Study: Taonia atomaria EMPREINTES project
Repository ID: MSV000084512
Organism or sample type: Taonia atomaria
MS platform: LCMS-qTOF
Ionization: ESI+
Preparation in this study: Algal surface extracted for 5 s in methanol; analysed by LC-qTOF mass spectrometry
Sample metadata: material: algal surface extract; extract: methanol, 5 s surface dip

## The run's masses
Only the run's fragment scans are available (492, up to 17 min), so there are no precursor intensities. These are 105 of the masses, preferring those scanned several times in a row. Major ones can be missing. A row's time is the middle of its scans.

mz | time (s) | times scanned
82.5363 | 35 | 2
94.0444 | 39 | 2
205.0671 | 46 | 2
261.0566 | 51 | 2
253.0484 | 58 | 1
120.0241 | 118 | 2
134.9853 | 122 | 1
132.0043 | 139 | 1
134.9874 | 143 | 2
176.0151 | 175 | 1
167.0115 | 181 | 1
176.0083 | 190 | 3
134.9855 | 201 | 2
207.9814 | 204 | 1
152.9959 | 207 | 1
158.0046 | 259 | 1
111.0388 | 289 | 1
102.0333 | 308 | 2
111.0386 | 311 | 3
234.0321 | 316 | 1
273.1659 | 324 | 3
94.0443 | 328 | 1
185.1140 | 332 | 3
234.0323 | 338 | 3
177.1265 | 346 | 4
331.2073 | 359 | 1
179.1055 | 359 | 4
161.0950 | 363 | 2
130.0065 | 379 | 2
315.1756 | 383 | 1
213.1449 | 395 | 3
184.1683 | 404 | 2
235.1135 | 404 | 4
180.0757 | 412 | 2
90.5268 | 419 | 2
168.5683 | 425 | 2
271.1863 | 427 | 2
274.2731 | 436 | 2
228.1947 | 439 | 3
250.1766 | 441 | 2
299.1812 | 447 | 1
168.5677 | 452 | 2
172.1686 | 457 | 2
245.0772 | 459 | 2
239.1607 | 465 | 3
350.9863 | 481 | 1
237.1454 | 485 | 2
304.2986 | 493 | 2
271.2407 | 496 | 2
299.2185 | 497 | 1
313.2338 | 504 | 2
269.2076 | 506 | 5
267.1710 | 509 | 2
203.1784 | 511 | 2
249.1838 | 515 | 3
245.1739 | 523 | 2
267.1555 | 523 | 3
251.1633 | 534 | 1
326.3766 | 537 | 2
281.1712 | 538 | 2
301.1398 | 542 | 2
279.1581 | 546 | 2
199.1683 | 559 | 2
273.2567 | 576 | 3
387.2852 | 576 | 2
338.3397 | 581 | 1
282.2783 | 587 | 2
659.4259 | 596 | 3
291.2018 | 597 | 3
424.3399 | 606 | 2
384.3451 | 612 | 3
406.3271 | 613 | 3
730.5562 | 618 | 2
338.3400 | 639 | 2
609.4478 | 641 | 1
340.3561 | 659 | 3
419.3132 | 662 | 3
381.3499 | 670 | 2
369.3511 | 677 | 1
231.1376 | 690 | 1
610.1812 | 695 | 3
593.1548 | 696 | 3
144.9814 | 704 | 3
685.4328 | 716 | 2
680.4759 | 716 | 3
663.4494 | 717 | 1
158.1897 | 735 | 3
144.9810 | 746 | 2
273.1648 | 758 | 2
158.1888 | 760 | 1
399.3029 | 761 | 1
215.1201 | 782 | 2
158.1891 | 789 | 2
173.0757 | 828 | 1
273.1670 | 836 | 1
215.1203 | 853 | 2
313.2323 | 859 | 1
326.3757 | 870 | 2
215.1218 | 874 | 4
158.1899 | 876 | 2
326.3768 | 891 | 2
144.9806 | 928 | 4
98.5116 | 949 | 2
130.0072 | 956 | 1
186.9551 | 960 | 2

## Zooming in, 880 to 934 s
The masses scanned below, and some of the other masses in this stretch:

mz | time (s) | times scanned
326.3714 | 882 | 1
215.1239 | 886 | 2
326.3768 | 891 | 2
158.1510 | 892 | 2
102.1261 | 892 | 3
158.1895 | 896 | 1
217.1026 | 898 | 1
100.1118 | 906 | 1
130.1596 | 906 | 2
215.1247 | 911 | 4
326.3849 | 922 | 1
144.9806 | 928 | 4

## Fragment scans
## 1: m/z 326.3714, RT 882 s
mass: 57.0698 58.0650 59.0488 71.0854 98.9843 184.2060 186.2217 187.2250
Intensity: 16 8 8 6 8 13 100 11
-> Low-mass fragments fit 71.0854 C5H11+, 59.0488 C3H7O+, 58.0650 C3H8N+, 57.0698 C4H9+. No formula scored well. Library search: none.

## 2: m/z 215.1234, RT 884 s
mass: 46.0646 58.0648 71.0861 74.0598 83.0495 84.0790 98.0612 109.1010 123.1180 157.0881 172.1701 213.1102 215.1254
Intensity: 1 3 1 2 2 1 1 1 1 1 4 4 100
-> Low-mass fragments fit 123.1180 C9H15+, 98.0612 C5H8NO+, 71.0861 C5H11+, 46.0646 C2H8N+. No formula scored well. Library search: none.

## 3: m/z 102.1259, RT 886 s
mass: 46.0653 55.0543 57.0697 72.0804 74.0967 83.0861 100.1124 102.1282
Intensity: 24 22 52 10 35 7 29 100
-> Precursor loses C2H7N to 57.0697. Low-mass fragments fit 72.0804 C4H10N+, 57.0697 C4H9+, 46.0653 C2H8N+. No formula scored well. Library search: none.

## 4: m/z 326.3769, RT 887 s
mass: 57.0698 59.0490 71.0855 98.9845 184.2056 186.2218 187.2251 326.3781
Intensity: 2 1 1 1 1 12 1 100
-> Likely Didecyl-dimethylammonium, CCCCCCCCCC[N+](C)(C)CCCCCCCCCC or a close isomer (C22H48N, [M]+). Estimated probability 0.74. Likely class: Organonitrogen compounds.
Assigned peaks:
  m/z 326.3781 precursor
  m/z 186.2218 C12H28N+
  m/z 184.2056 C12H26N+
  m/z 71.0855 C5H11+
  m/z 57.0698 C4H9+

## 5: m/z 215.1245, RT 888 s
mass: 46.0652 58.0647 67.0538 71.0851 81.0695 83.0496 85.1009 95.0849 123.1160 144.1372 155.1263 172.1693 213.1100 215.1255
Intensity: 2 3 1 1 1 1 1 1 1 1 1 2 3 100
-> Low-mass fragments fit 85.1009 C6H13+, 71.0851 C5H11+, 58.0647 C3H8N+, 46.0652 C2H8N+. No formula scored well. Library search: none.

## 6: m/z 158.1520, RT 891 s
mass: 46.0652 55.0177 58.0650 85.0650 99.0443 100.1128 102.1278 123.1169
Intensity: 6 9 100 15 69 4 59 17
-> [M+H]+ of C9H19NO; best candidate, uncertain: 2,2,6,6-Tetramethyl-4-piperidinol, CC1(C)CC(O)CC(C)(C)N1. Estimated probability 0.54.
Assigned peaks:
  m/z 123.1169 C9H15+ (loss of H2O + NH3)
  m/z 102.1278 C6H16N+ (loss of C3H4O)
  m/z 100.1128 C6H14N+ (loss of C3H6O)
  m/z 85.0650 C5H9O+ (loss of C4H11N)
  m/z 58.0650 C3H8N+
  m/z 55.0177 C3H3O+
  m/z 46.0652 C2H8N+
Candidates for C9H19NO [M+H]+, with the chance of each:
  2,2,6,6-Tetramethyl-4-piperidinol, CC1(C)CC(O)CC(C)(C)N1 0.54
  other 0.46

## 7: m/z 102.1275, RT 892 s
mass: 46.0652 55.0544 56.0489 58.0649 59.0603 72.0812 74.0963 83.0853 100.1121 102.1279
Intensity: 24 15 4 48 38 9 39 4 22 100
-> [M+H]+ of C6H15N; a weak lead is Triethylamine, CCN(CC)CC or something close to it. Estimated probability 0.50. Likely class: Organonitrogen compounds.
Assigned peaks:
  m/z 102.1279 precursor
  m/z 74.0963 C4H12N+ (loss of C2H4)
  m/z 72.0812 C4H10N+ (loss of C2H6)
  m/z 58.0649 C3H8N+ (loss of C3H8)
  m/z 55.0544 C4H7+
  m/z 46.0652 C2H8N+ (loss of C4H8)
Candidates for C6H15N [M+H]+, with the chance of each:
  Triethylamine, CCN(CC)CC 0.24
  other 0.76

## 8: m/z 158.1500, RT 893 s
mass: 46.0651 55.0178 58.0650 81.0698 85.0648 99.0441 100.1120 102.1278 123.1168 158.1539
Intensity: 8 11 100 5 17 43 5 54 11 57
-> No formula scored well. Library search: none.

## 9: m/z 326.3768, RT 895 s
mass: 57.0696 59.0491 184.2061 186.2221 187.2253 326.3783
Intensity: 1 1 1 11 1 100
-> Ion formula C22H48N+; adduct and structure open. Estimated probability 1.00. Likely class: Organonitrogen compounds.
Assigned peaks:
  m/z 326.3783 precursor
  m/z 186.2221 C12H28N+
  m/z 184.2061 C12H26N+
  m/z 57.0696 C4H9+

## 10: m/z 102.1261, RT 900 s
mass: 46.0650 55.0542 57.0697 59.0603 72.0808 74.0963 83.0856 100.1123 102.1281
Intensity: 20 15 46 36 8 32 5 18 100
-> C6H16N+; most likely C6H15N as [M+H]+. No structure assigned. Estimated probability 0.89. Likely class: Organonitrogen compounds.
Assigned peaks:
  m/z 102.1281 precursor
  m/z 74.0963 C4H12N+ (loss of C2H4)
  m/z 72.0808 C4H10N+ (loss of C2H6)
  m/z 57.0697 C4H9+ (loss of C2H7N)
  m/z 55.0542 C4H7+
  m/z 46.0650 C2H8N+ (loss of C4H8)
Candidates for C6H15N [M+H]+, with the chance of each:
  Triethylamine, CCN(CC)CC 0.30
  N,N-dimethylbutylamine, CCCCN(C)C 0.19
  other 0.51

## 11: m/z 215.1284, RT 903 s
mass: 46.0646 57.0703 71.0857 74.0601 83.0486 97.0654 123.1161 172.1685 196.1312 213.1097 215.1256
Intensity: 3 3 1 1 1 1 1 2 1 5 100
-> Low-mass fragments fit 71.0857 C5H11+, 57.0703 C4H9+, 46.0646 C2H8N+. No formula scored well. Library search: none.

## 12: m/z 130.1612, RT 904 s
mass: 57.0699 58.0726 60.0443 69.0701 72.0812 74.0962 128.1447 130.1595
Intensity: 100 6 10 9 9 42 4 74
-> Ion formula C8H20N+; adduct and structure open. Estimated probability 0.92. Likely class: Organonitrogen compounds.
Assigned peaks:
  m/z 130.1595 precursor
  m/z 74.0962 C4H12N+ (loss of C4H8)
  m/z 72.0812 C4H10N+ (loss of C4H10)
  m/z 69.0701 C5H9+
  m/z 57.0699 C4H9+ (loss of C4H11N)

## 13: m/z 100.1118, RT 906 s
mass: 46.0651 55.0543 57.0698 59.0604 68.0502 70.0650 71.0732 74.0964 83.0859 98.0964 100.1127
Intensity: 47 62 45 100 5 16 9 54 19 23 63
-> C6H14N+; most likely C6H13N as [M+H]+. No structure assigned. Estimated probability 0.97.
Assigned peaks:
  m/z 100.1127 precursor
  m/z 83.0859 C6H11+ (loss of NH3)
  m/z 74.0964 C4H12N+ (loss of C2H2)
  m/z 70.0650 C4H8N+ (loss of C2H6)
  m/z 57.0698 C4H9+ (loss of C2H5N)
  m/z 55.0543 C4H7+ (loss of C2H7N)
  m/z 46.0651 C2H8N+ (loss of C4H6)

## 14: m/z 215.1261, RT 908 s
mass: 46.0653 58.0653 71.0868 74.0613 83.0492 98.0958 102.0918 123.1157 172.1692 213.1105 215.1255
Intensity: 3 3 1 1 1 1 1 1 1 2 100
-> Low-mass fragments fit 98.0958 C6H12N+, 71.0868 C5H11+, 58.0653 C3H8N+, 46.0653 C2H8N+. No formula scored well. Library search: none.

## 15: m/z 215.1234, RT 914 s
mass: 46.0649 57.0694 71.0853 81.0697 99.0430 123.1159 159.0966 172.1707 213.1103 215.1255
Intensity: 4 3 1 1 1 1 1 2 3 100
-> Low-mass fragments fit 71.0853 C5H11+, 57.0694 C4H9+, 46.0649 C2H8N+. No formula scored well. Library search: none.

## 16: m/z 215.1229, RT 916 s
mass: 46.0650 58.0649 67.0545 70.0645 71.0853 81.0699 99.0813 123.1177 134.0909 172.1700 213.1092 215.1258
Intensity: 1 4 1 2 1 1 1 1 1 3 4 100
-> Low-mass fragments fit 123.1177 C9H15+, 99.0813 C6H11O+, 81.0699 C6H9+, 71.0853 C5H11+, 67.0545 C5H7+, 58.0649 C3H8N+, 46.0650 C2H8N+. No formula scored well. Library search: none.

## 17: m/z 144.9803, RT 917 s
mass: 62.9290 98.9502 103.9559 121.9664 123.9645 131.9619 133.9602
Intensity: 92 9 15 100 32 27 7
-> Likely inorganic or metal-containing ion. Estimated probability 0.80.

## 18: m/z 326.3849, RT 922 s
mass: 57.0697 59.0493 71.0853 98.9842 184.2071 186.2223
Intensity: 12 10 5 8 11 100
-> Low-mass fragments fit 71.0853 C5H11+, 59.0493 C3H7O+, 57.0697 C4H9+. No formula scored well. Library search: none.

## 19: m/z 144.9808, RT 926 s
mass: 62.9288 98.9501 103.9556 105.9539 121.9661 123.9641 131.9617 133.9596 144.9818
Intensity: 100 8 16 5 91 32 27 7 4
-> Likely inorganic or metal-containing ion. Estimated probability 0.80.

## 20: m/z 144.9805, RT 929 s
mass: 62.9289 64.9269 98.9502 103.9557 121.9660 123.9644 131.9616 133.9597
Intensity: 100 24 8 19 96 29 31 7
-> Likely inorganic or metal-containing ion. Estimated probability 0.80.

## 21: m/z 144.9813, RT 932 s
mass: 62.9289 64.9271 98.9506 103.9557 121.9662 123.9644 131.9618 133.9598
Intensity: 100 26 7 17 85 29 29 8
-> Likely inorganic or metal-containing ion. Estimated probability 0.80.

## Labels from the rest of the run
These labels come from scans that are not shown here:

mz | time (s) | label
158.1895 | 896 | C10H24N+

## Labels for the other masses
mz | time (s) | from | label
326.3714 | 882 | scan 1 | unknown
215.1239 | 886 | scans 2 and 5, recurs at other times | unknown (perhaps background, or a peak's tail)
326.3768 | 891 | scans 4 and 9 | likely Didecyl-dimethylammonium or an isomer, C22H48N [M]+, usually a lab contaminant
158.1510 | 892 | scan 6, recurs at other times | tentatively 2,2,6,6-Tetramethyl-4-piperidinol, C9H19NO [M+H]+, usually a lab contaminant (perhaps background, or a peak's tail)
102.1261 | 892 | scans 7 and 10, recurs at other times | tentatively Triethylamine or an isomer, C6H15N [M+H]+, usually a lab contaminant (perhaps background, or a peak's tail)
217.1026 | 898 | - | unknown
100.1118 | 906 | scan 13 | probably C6H13N [M+H]+
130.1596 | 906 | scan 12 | C8H20N+
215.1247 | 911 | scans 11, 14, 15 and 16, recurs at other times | unknown (perhaps background, or a peak's tail)
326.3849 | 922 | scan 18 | unknown
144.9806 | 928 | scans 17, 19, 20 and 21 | probably an inorganic or metal-containing ion